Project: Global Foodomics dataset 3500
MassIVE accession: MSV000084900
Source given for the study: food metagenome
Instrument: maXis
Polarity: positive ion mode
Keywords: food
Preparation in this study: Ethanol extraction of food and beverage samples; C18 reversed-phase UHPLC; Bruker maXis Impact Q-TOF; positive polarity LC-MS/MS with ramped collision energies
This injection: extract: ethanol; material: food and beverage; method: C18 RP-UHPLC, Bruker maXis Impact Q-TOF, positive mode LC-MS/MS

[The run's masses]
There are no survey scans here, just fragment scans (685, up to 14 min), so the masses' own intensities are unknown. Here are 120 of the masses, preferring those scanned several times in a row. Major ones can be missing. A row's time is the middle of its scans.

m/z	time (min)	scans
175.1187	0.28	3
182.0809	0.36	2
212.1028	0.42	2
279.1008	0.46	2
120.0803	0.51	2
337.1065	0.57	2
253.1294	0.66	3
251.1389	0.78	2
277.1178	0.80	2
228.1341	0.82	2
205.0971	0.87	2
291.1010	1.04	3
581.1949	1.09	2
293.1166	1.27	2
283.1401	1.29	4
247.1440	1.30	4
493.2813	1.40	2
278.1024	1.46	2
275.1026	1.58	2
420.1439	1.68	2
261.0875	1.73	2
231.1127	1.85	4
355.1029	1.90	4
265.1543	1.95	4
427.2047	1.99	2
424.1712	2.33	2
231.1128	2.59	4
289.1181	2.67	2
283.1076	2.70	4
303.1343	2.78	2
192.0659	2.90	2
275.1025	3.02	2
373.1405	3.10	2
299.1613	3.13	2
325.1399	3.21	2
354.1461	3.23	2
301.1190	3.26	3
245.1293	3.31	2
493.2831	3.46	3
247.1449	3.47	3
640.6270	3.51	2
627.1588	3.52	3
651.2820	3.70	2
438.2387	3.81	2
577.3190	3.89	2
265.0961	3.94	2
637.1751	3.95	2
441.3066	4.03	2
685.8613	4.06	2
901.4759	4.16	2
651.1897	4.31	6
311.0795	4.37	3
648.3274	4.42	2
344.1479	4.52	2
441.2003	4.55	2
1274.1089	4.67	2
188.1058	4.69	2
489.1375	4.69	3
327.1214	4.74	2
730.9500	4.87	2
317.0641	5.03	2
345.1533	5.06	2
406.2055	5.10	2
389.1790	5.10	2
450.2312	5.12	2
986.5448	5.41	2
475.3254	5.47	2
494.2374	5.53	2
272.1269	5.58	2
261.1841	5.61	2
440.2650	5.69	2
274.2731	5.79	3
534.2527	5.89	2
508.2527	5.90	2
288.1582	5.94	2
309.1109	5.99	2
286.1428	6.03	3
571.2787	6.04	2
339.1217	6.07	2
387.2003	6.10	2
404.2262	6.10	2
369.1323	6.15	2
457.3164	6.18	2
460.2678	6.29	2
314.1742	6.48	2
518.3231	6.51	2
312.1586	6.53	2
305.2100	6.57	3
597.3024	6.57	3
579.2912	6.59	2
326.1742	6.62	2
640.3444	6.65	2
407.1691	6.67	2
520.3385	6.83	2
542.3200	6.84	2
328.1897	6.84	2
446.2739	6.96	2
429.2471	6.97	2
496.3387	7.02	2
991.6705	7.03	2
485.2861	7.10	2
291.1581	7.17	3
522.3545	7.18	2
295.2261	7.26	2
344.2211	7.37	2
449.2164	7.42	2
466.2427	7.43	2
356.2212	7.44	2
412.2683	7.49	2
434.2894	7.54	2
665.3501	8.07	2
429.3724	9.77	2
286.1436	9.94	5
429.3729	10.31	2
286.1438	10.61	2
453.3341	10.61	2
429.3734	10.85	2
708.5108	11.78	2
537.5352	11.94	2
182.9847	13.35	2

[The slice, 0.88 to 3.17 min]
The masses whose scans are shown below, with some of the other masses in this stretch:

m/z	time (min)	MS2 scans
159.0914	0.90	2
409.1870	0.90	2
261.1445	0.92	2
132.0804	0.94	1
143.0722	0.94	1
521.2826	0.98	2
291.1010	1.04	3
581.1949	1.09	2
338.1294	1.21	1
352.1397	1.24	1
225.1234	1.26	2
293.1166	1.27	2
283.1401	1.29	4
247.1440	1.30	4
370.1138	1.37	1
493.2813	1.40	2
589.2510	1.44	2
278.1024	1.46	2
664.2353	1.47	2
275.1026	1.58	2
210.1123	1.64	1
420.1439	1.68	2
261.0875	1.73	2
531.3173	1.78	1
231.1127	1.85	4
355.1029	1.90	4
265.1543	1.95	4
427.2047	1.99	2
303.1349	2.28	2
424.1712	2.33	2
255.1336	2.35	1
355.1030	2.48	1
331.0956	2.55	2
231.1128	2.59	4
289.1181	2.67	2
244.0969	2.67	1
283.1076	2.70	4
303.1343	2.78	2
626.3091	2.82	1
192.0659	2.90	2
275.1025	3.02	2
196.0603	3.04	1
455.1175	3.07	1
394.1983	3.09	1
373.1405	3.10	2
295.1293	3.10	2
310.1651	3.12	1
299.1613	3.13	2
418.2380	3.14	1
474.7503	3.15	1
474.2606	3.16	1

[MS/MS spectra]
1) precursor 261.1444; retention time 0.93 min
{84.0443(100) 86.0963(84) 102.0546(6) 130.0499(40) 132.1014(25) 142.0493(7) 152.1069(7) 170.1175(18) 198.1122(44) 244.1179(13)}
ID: C11H20N2O5, seen as [M+H]+. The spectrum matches gamma-Glutamylleucine, CC(C)CC(N=C(O)CCC(N)C(=O)O)C(=O)O (MSI level 2). No standard was run, so an isomer is possible.
Peak assignments: 198.1122 = C10H16NO3+ (loss of CH5NO2); 170.1175 = C9H16NO2+ (loss of C2H5NO3); 152.1069 = C9H14NO+; 142.0493 = C6H8NO3+; 132.1014 = C6H14NO2+; 130.0499 = C5H8NO3+; 86.0963 = C5H12N+; 84.0443 = C4H6NO+

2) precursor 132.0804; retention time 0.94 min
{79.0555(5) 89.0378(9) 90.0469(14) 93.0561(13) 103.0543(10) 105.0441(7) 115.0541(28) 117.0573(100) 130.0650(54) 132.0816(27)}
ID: The ion is C9H10N+. Possibly formed in the source. Estimated probability 1.00.
Peak assignments: 132.0816 = C9H10N+ precursor; 115.0541 = C9H7+ (loss of NH3); 103.0543 = C8H7+ (loss of CH3N); 89.0378 = C7H5+ (loss of C2H5N)

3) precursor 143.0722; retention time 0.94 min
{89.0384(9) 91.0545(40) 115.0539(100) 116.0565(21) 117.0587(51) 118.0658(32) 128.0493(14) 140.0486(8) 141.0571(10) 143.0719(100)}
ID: Low-mass fragments fit 128.0493 C9H6N+, 115.0539 C9H7+, 91.0545 C7H7+, 89.0384 C7H5+.

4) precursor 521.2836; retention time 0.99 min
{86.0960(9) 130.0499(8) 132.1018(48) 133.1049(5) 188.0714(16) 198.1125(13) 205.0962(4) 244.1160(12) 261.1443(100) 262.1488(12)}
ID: Appears at about the same time as scan 1, and together they fit one molecule, C11H20N2O5, as [M+H]+ there and [2M+H]+ here. That would make the ion C22H41N4O10+.
Peak assignments: 261.1443 = C11H21N2O5+; 244.1160 = C11H18NO5+; 205.0962 = C11H13N2O2+; 198.1125 = C10H16NO3+; 188.0714 = C11H10NO2+; 132.1018 = C6H14NO2+; 130.0499 = C5H8NO3+; 86.0960 = C5H12N+

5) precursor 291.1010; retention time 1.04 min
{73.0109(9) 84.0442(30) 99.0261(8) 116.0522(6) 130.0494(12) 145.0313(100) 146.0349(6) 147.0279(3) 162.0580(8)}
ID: The ion is C11H19N2O5S+. Estimated probability 1.00. Class: Carboxylic acids and derivatives.
Peak assignments: 162.0580 = C6H12NO2S+; 145.0313 = C6H9O2S+; 130.0494 = C5H8NO3+; 116.0522 = C5H10NS+; 99.0261 = C5H7S+; 84.0442 = C4H6NO+; 73.0109 = C3H5S+

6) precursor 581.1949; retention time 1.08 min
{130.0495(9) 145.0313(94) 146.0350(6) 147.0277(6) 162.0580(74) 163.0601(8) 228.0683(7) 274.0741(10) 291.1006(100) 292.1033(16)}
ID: The ion is C22H37N4O10S2+. Estimated probability 0.95.
Peak assignments: 162.0580 = C6H12NO2S+; 145.0313 = C6H9O2S+; 130.0495 = C5H8NO3+

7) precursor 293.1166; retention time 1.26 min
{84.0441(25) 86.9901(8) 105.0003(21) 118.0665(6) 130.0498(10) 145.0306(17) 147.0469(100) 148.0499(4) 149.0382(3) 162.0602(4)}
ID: [M+H]+ of C11H20N2O5S, probably CCCSCC(NC(=O)CCC(N)C(=O)O)C(=O)O. Estimated probability 0.74. Class: Carboxylic acids and derivatives.
Possible structures for C11H20N2O5S [M+H]+ (probability): CCCSCC(NC(=O)CCC(N)C(=O)O)C(=O)O: 0.74; not listed: 0.26
Peak assignments: 147.0469 = C6H11O2S+; 145.0306 = C6H9O2S+; 130.0498 = C5H8NO3+; 118.0665 = C5H12NS+; 105.0003 = C3H5O2S+; 86.9901 = C3H3OS+; 84.0441 = C4H6NO+

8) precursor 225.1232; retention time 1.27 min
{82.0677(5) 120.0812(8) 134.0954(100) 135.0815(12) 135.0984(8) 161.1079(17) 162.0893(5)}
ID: Best ion formula, uncertain: C11H17N2O3+. Estimated probability 0.63.
Peak assignments: 162.0893 = C10H12NO+ (loss of CH5NO2); 161.1079 = C10H13N2+ (loss of CH2O2 + H2O); 135.0815 = C9H11O+ (loss of C2H6N2O2); 134.0954 = C9H12N+ (loss of C2H5NO3); 120.0812 = C8H10N+

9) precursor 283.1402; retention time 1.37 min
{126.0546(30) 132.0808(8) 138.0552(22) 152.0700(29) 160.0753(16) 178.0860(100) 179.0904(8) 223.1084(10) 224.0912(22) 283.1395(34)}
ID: Likely formula C12H18N4O4 ([M+H]+, ion C12H19N4O4+). Estimated probability 0.98. Class: Carboxylic acids and derivatives.
Peak assignments: 283.1395 = C12H19N4O4+ precursor; 224.0912 = C11H14NO4+ (loss of CH5N3); 223.1084 = C11H15N2O3+ (loss of CH4N2O); 178.0860 = C10H12NO2+; 160.0753 = C10H10NO+; 152.0700 = C8H10NO2+; 138.0552 = C7H8NO2+; 132.0808 = C9H10N+; 126.0546 = C6H8NO2+

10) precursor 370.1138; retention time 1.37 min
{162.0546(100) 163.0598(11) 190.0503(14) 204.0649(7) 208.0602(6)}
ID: Likely formula C16H19NO9 ([M+H]+, ion C16H20NO9+). Estimated probability 0.95.
Peak assignments: 208.0602 = C10H10NO4+; 204.0649 = C11H10NO3+; 190.0503 = C10H8NO3+; 162.0546 = C9H8NO2+

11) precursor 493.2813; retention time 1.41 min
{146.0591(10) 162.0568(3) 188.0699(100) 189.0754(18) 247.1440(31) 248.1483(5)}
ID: The ion is C28H37N4O4+. Estimated probability 0.99.
Peak assignments: 247.1440 = C14H19N2O2+; 188.0699 = C11H10NO2+; 146.0591 = C9H8NO+

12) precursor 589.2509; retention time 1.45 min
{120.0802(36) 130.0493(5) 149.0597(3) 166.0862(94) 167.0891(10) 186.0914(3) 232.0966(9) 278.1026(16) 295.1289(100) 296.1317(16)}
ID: The ion is C28H37N4O10+. Estimated probability 1.00. Class: Carboxylic acids and derivatives.
Peak assignments: 278.1026 = C14H16NO5+; 232.0966 = C13H14NO3+; 166.0862 = C9H12NO2+; 130.0493 = C5H8NO3+; 120.0802 = C8H10N+

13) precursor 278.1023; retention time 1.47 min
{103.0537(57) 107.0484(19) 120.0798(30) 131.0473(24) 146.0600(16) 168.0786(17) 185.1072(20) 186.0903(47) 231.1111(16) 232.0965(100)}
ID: Likely formula C14H15NO5 ([M+H]+, ion C14H16NO5+). Estimated probability 0.95. Class: Carboxylic acids and derivatives.
Possible structures (probability): O=C(O)C1CCC(=O)N1C(Cc1ccccc1)C(=O)O as [M+H]+ (in silico): 0.15; O=C(O)C1CC(=O)N(C(Cc2ccccc2)C(=O)O)C1 as [M+H]+: 0.08; 2-[[(1R)-1-carboxy-2-phenylethyl]amino]pentanedioic acid, O=C(O)CCC(NC(Cc1ccccc1)C(=O)O)C(=O)O as [M+H-H2O]+: 0.03; not listed: 0.74
Peak assignments: 232.0965 = C13H14NO3+ (loss of CH2O2); 186.0903 = C12H12NO+ (loss of C2H4O4); 168.0786 = C12H10N+; 146.0600 = C9H8NO+; 131.0473 = C9H7O+; 120.0798 = C8H10N+; 107.0484 = C7H7O+; 103.0537 = C8H7+

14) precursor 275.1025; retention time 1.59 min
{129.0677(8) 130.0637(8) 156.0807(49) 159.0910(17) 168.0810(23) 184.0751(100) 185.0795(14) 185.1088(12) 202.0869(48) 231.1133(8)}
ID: Ion C14H15N2O4+; neutral C14H14N2O4, RDBE 9; structure open.
Peak assignments: 231.1133 = C13H15N2O2+ (loss of CO2); 202.0869 = C12H12NO2+ (loss of C2H3NO2); 184.0751 = C12H10NO+ (loss of C2H5NO3); 168.0810 = C12H10N+; 159.0910 = C10H11N2+; 156.0807 = C11H10N+; 130.0637 = C9H8N+

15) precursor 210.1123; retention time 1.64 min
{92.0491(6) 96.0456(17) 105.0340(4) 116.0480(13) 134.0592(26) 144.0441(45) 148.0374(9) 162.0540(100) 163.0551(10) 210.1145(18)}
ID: The ion is C11H16NO3+. Estimated probability 0.99.
Peak assignments: 162.0540 = C9H8NO2+; 148.0374 = C8H6NO2+; 144.0441 = C9H6NO+; 134.0592 = C8H8NO+ (loss of C3H8O2); 116.0480 = C8H6N+; 92.0491 = C6H6N+

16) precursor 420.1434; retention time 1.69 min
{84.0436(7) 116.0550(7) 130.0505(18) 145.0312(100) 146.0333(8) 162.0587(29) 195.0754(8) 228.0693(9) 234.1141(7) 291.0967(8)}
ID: Likely formula C16H25N3O8S ([M+H]+, ion C16H26N3O8S+). Estimated probability 0.96. Class: Carboxylic acids and derivatives.
Possible structures for C16H25N3O8S [M+H]+ (probability): C=CCSCC(NC(=O)CCC(NC(=O)CCC(N)C(=O)O)C(=O)O)C(=O)O (in silico): 0.22; not listed: 0.78
Peak assignments: 291.0967 = C14H15N2O5+; 234.1141 = C10H20NO3S+; 195.0754 = C9H11N2O3+; 162.0587 = C6H12NO2S+; 145.0312 = C6H9O2S+; 130.0505 = C5H8NO3+; 84.0436 = C4H6NO+

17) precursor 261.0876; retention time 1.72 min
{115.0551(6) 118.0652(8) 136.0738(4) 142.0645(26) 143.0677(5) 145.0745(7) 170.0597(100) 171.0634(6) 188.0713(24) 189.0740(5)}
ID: [M+H]+ of C13H12N2O4; best candidate, uncertain: O=C(O)C1Cc2c([nH]c3ccccc23)C(C(=O)O)N1. Estimated probability 0.59.
Possible structures for C13H12N2O4 [M+H]+ (probability): O=C(O)C1Cc2c([nH]c3ccccc23)C(C(=O)O)N1: 0.59; not listed: 0.41
Peak assignments: 188.0713 = C11H10NO2+ (loss of C2H3NO2); 170.0597 = C11H8NO+ (loss of C2H5NO3); 145.0745 = C9H9N2+; 142.0645 = C10H8N+; 118.0652 = C8H8N+; 115.0551 = C9H7+

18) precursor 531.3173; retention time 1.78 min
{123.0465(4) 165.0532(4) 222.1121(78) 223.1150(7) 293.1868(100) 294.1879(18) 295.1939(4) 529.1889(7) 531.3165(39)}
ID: [M+H]+ of C28H42N4O6, probably Kukoamine A, O=C(CCc1ccc(O)c(O)c1)NCCCNCCCCNCCCNC(=O)CCc1ccc(O)c(O)c1. Estimated probability 0.82.
Possible structures for C28H42N4O6 [M+H]+ (probability): Kukoamine A, O=C(CCc1ccc(O)c(O)c1)NCCCNCCCCNCCCNC(=O)CCc1ccc(O)c(O)c1: 0.82; Kukoamine B, NCCCN(CCCCNCCCNC(=O)CCc1ccc(O)c(O)c1)C(=O)CCc1ccc(O)c(O)c1: 0.14; not listed: 0.04
Peak assignments: 531.3165 = C28H43N4O6+ precursor; 222.1121 = C12H16NO3+

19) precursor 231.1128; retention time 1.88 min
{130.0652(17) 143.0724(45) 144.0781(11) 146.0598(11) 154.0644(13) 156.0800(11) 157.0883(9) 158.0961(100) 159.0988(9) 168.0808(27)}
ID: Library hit: Tetrahydroharman-3-carboxylic acid; C13H14N2O2; [M+H]+; C1c2c([nH]c3ccccc23)C(C)NC1C(=O)O. (Alkaloids and derivatives / Harmala alkaloids).
Peak assignments: 168.0808 = C12H10N+ (loss of CH5NO2); 158.0961 = C11H12N+ (loss of C2H3NO2); 156.0800 = C11H10N+ (loss of C2H5NO2); 154.0644 = C11H8N+ (loss of C2H7NO2); 146.0598 = C9H8NO+ (loss of C4H7NO); 130.0652 = C9H8N+ indolylmethyl (quinolinium)

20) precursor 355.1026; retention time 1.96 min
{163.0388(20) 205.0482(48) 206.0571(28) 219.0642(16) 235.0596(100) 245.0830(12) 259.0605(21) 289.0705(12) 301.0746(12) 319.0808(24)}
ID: Tentatively Biflorin, Cc1cc(=O)c2c(O)c(C3OC(CO)C(O)C(O)C3O)c(O)cc2o1 or a related isomer (C16H18O9, [M+H]+). Estimated probability 0.52.
Possible structures for C16H18O9 [M+H]+ (probability): Biflorin, Cc1cc(=O)c2c(O)c(C3OC(CO)C(O)C(O)C3O)c(O)cc2o1: 0.35; Isobiflorin, Cc1cc(=O)c2c(O)cc(O)c(C3OC(CO)C(O)C(O)C3O)c2o1: 0.21; not listed: 0.44
Peak assignments: 319.0808 = C16H15O7+ (loss of 2 H2O); 289.0705 = C15H13O6+; 259.0605 = C14H11O5+; 235.0596 = C12H11O5+; 219.0642 = C12H11O4+; 205.0482 = C11H9O4+; 163.0388 = C9H7O3+

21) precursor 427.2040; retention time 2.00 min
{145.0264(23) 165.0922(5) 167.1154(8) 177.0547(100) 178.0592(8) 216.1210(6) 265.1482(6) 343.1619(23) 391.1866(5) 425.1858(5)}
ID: Likely formula C20H30N2O8 ([M+H]+, ion C20H31N2O8+). Estimated probability 0.93. Class: Cinnamic acids and derivatives.
Possible structures for C20H30N2O8 [M+H]+ (probability): COc1cc(C=CC(=O)NCCCCNCC(=O)C(O)C(O)C(O)CO)ccc1O (in silico): 0.21; not listed: 0.79
Peak assignments: 391.1866 = C20H27N2O6+ (loss of 2 H2O); 343.1619 = C19H23N2O4+; 216.1210 = C10H18NO4+; 177.0547 = C10H9O3+; 145.0264 = C9H5O2+

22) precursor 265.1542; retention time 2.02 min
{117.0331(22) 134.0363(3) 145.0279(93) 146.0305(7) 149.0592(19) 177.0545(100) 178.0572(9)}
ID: Feruloylputrescine, C14H20N2O3, [M+H]+, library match (level 2). SMILES COc1cc(C=CC(=O)NCCCCN)ccc1O Stereochemistry is not determined. Belongs to Phenylpropanoids and polyketides > Cinnamic acids and derivatives.
Peak assignments: 177.0545 = C10H9O3+ feruloyl acylium; 149.0592 = C9H9O2+; 145.0279 = C9H5O2+; 117.0331 = C8H5O+

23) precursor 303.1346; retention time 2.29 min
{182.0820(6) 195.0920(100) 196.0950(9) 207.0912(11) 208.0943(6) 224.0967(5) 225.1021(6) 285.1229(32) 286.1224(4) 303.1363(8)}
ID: [M+H]+ of C16H18N2O4; best candidate, uncertain: Aspergillspin B, OCC(O)C(O)CC(O)c1nccc2c1[nH]c1ccccc12. Estimated probability 0.63. Class: Harmala alkaloids.
Possible structures for C16H18N2O4 [M+H]+ (probability): Aspergillspin B, OCC(O)C(O)CC(O)c1nccc2c1[nH]c1ccccc12: 0.63; not listed: 0.37
Peak assignments: 285.1229 = C16H17N2O3+ (loss of H2O); 225.1021 = C14H13N2O+ (loss of C2H6O3); 208.0943 = C11H14NO3+ (loss of C5H5NO); 207.0912 = C14H11N2+; 195.0920 = C13H11N2+; 182.0820 = C9H12NO3+

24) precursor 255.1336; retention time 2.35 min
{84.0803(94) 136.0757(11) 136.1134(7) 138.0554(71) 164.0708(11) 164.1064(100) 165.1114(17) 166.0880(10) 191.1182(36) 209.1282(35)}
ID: Likely formula C12H18N2O4 ([M+H]+, ion C12H19N2O4+). Estimated probability 0.78.
Possible structures for C12H18N2O4 [M+H]+ (probability): Pyridosine, Cc1cc(=O)c(O)cn1CCCCC(N)C(=O)O: 0.09; Furosine, NC(CCCCNCC(=O)c1ccco1)C(=O)O: 0.05; Cc1cc(O)n(CCCCC(N)C(=O)O)c1C=O: 0.04; not listed: 0.82
Peak assignments: 209.1282 = C11H17N2O2+ (loss of CH2O2); 191.1182 = C11H15N2O+ (loss of CH2O2 + H2O); 164.1064 = C10H14NO+ (loss of C2H5NO3); 164.0708 = C9H10NO2+ (loss of C3H9NO2); 138.0554 = C7H8NO2+; 136.0757 = C8H10NO+; 84.0803 = C5H10N+

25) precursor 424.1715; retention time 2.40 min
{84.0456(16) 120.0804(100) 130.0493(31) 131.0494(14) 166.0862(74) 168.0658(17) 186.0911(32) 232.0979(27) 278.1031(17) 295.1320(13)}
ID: Likely formula C19H25N3O8 ([M+H]+, ion C19H26N3O8+). Estimated probability 0.97. Class: Carboxylic acids and derivatives.
Possible structures for C19H25N3O8 [M+H]+ (probability): NC(CCC(=O)NC(CCC(=O)NC(Cc1ccccc1)C(=O)O)C(=O)O)C(=O)O (in silico): 0.17; NC(CCC(=O)NC(CCC(=O)O)C(=O)NC(Cc1ccccc1)C(=O)O)C(=O)O (in silico): 0.03; not listed: 0.80
Peak assignments: 278.1031 = C14H16NO5+; 186.0911 = C12H12NO+; 168.0658 = C8H10NO3+; 166.0862 = C9H12NO2+; 131.0494 = C9H7O+; 130.0493 = C5H8NO3+; 120.0804 = C8H10N+; 84.0456 = C4H6NO+

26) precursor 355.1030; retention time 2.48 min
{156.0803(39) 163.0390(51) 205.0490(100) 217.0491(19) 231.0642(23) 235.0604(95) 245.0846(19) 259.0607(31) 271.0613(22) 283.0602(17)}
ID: [M+H]+ of C16H18O9; best candidate, uncertain: Biflorin, Cc1cc(=O)c2c(O)c(C3OC(CO)C(O)C(O)C3O)c(O)cc2o1. Estimated probability 0.56.
Possible structures for C16H18O9 [M+H]+ (probability): Biflorin, Cc1cc(=O)c2c(O)c(C3OC(CO)C(O)C(O)C3O)c(O)cc2o1: 0.56; Isobiflorin, Cc1cc(=O)c2c(O)cc(O)c(C3OC(CO)C(O)C(O)C3O)c2o1: 0.05; not listed: 0.39
Peak assignments: 283.0602 = C16H11O5+; 271.0613 = C15H11O5+; 259.0607 = C14H11O5+; 235.0604 = C12H11O5+; 231.0642 = C13H11O4+; 217.0491 = C12H9O4+; 205.0490 = C11H9O4+; 163.0390 = C9H7O3+

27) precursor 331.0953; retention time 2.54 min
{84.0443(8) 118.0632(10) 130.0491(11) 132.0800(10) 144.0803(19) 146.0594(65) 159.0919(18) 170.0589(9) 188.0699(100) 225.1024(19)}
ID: Low-mass fragments fit 144.0803 C10H10N+, 84.0443 C4H6NO+. Tentative formulas, best first: C13H19N2O6S+, score 0.17.

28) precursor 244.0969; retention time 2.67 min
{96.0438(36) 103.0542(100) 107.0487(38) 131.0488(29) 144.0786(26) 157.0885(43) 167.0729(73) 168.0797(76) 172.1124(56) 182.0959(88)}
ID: Likely formula C14H13NO3 ([M+H]+, ion C14H14NO3+). Estimated probability 0.75.
Possible structures (probability): 3-phenyl-2-pyridin-2-yloxypropanoic acid, O=C(O)C(Cc1ccccc1)Oc1ccccn1 as [M+H]+: 0.15; 2-(2-formylpyrrol-1-yl)-3-phenylpropanoic acid, O=Cc1cccn1C(Cc1ccccc1)C(=O)O as [M+H]+: 0.06; 2-(3-hydroxypyridin-1-ium-1-yl)-3-phenylpropanoate, O=C(O)C(Cc1ccccc1)[n+]1cccc(O)c1 as [M]+: 0.04; 3-(4-oxo-1-pyridinyl)-2-phenylpropanoic acid, O=C(O)C(Cn1ccc(=O)cc1)c1ccccc1 as [M+H]+: 0.04; not listed: 0.71
Peak assignments: 182.0959 = C13H12N+ (loss of CH2O3); 172.1124 = C12H14N+ (loss of C2O3); 168.0797 = C12H10N+ (loss of C2H4O3); 144.0786 = C10H10N+; 131.0488 = C9H7O+; 107.0487 = C7H7O+; 103.0542 = C8H7+; 96.0438 = C5H6NO+

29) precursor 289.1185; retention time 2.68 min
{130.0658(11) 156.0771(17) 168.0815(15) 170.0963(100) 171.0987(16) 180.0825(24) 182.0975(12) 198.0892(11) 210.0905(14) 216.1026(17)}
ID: Likely formula C15H16N2O4 ([M+H]+, ion C15H17N2O4+). Estimated probability 0.98.
Possible structures for C15H16N2O4 [M+H]+ (probability): O=C(O)CCC1NC(C(=O)O)Cc2c1[nH]c1ccccc21: 0.49; O=C(O)CCC1(C(=O)O)NCCc2c1[nH]c1ccccc21: 0.09; not listed: 0.42
Peak assignments: 216.1026 = C13H14NO2+ (loss of C2H3NO2); 210.0905 = C14H12NO+ (loss of CH5NO3); 198.0892 = C13H12NO+ (loss of C2H5NO3); 170.0963 = C12H12N+; 168.0815 = C12H10N+; 130.0658 = C9H8N+

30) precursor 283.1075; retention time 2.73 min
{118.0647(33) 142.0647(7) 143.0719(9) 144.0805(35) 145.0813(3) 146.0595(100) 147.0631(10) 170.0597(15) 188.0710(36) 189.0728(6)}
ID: The ion is C16H15N2O3+. Estimated probability 0.94.
Possible structures for C16H15N2O3 [M]+ (probability): O=C(O)C(Cc1c[nH]c2ccccc12)[n+]1cccc(O)c1 (in silico): 0.23; not listed: 0.77
Peak assignments: 188.0710 = C11H10NO2+ (loss of C5H5NO); 170.0597 = C11H8NO+; 146.0595 = C9H8NO+; 144.0805 = C10H10N+; 142.0647 = C10H8N+; 118.0647 = C8H8N+

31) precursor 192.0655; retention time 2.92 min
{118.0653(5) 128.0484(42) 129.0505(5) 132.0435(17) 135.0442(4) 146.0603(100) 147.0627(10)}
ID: (2-oxo-2,3-dihydro-1H-indol-3-yl)acetic acid, C10H9NO3, [M+H]+, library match (level 2). SMILES O=C(O)CC1C(O)=Nc2ccccc21 The isomer 2-oxo-1,2,3,4-tetrahydroquinoline-4-carboxylic acid (O=C1CC(C(=O)O)c2ccccc2N1) fits about as well. Compound class: Organoheterocyclic compounds > Indoles and derivatives.
Peak assignments: 146.0603 = C9H8NO+ (loss of CH2O2); 132.0435 = C8H6NO+ (loss of C2H4O2); 128.0484 = C9H6N+ (loss of CH2O2 + H2O); 118.0653 = C8H8N+ (loss of C2H2O3)

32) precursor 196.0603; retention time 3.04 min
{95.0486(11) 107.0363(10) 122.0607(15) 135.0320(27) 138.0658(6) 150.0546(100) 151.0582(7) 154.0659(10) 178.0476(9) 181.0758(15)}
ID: Likely formula C9H9NO4 ([M+H]+, ion C9H10NO4+). Estimated probability 0.97.
Possible structures for C9H9NO4 [M+H]+ (probability): 2-Hydroxy-7-methoxy-2H-1,4-benzoxazin-3(4H)-one, COc1ccc2c(c1)OC(O)C(=O)N2: 0.29; not listed: 0.71
Peak assignments: 178.0476 = C9H8NO3+ (loss of H2O); 150.0546 = C8H8NO2+ (loss of CH2O2); 122.0607 = C7H8NO+ (loss of C2H2O3); 95.0486 = C6H7O+

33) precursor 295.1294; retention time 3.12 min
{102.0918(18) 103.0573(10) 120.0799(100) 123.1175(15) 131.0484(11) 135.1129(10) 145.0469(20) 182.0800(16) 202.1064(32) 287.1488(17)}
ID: Likely formula C14H18N2O5 ([M+H]+, ion C14H19N2O5+). Estimated probability 0.75.
Peak assignments: 202.1064 = C9H16NO4+ (loss of C5H3NO); 182.0800 = C9H12NO3+; 131.0484 = C9H7O+; 123.1175 = C9H15+; 120.0799 = C8H10N+; 102.0918 = C5H12NO+

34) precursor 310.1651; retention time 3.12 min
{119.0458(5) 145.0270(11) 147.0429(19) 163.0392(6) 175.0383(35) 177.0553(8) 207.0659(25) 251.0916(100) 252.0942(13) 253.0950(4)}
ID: [M]+ of C16H24NO5. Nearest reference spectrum Sinapine, COc1cc(C=CC(=O)OCC[N+](C)(C)C)cc(OC)c1O; the fit is partial, so an isomer is as likely. (Phenylpropanoids and polyketides / Cinnamic acids and derivatives).
Peak assignments: 251.0916 = C13H15O5+ (loss of C3H9N); 207.0659 = C11H11O4+; 163.0392 = C9H7O3+; 147.0429 = C9H7O2+

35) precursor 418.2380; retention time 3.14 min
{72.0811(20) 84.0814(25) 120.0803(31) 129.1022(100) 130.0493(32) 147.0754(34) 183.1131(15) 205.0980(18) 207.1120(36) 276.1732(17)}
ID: Low-mass fragments fit 130.0493 C5H8NO3+, 120.0803 C8H10N+, 84.0814 C5H10N+, 72.0811 C4H10N+.

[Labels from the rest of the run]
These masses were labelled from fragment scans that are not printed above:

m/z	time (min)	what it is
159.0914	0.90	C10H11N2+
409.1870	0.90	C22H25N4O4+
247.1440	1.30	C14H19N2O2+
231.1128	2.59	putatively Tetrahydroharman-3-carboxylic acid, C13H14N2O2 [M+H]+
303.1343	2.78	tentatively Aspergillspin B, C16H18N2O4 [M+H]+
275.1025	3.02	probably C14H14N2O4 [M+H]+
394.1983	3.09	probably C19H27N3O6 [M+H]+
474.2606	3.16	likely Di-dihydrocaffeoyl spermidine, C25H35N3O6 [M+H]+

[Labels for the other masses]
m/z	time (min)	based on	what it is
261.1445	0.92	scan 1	putatively gamma-Glutamylleucine or an isomer, C11H20N2O5 [M+H]+
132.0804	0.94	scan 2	C9H10N+
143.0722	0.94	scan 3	unknown
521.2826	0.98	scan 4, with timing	probably [2M+H]+ of the molecule that gives 261.1445 (putatively gamma-Glutamylleucine or an isomer)
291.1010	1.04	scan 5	C11H19N2O5S+
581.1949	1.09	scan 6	C22H37N4O10S2+
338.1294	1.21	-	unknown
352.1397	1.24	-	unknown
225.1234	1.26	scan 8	tentatively C11H17N2O3+
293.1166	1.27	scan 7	likely CCCSCC(NC(=O)CCC(N)C(=O)O)C(=O)O, C11H20N2O5S [M+H]+
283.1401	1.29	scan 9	probably C12H18N4O4 [M+H]+
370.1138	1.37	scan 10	probably C16H19NO9 [M+H]+
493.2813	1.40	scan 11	C28H37N4O4+
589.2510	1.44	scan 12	C28H37N4O10+
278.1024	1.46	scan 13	probably C14H15NO5 [M+H]+
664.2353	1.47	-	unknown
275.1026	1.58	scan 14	C14H15N2O4+
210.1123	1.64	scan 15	C11H16NO3+
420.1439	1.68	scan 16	probably C16H25N3O8S [M+H]+
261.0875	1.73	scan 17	tentatively O=C(O)C1Cc2c([nH]c3ccccc23)C(C(=O)O)N1, C13H12N2O4 [M+H]+
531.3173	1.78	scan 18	likely Kukoamine A, C28H42N4O6 [M+H]+
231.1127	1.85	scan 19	putatively Tetrahydroharman-3-carboxylic acid, C13H14N2O2 [M+H]+
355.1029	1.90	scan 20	tentatively Biflorin or an isomer, C16H18O9 [M+H]+
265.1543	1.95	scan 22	putatively Feruloylputrescine, C14H20N2O3 [M+H]+
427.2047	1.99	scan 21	probably C20H30N2O8 [M+H]+
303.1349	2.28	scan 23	tentatively Aspergillspin B, C16H18N2O4 [M+H]+
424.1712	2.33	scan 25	probably C19H25N3O8 [M+H]+
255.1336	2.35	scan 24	probably C12H18N2O4 [M+H]+
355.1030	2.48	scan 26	tentatively Biflorin, C16H18O9 [M+H]+
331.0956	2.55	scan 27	unknown
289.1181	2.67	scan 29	probably C15H16N2O4 [M+H]+
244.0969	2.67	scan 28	probably C14H13NO3 [M+H]+
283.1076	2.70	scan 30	C16H15N2O3+
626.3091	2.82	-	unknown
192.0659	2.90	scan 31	putatively (2-oxo-2,3-dihydro-1H-indol-3-yl)acetic acid or an isomer, C10H9NO3 [M+H]+
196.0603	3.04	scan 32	probably C9H9NO4 [M+H]+
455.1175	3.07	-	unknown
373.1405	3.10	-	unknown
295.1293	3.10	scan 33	probably C14H18N2O5 [M+H]+
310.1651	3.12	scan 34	tentatively Sinapine or an isomer, C16H24NO5 [M]+
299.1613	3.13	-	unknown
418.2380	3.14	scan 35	unknown
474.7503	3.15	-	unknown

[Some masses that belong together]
- At 0.92 min, 2 masses probably come from one molecule, putatively gamma-Glutamylleucine or an isomer (C11H20N2O5): 261.1445 [M+H]+ and 521.2826 [2M+H]+.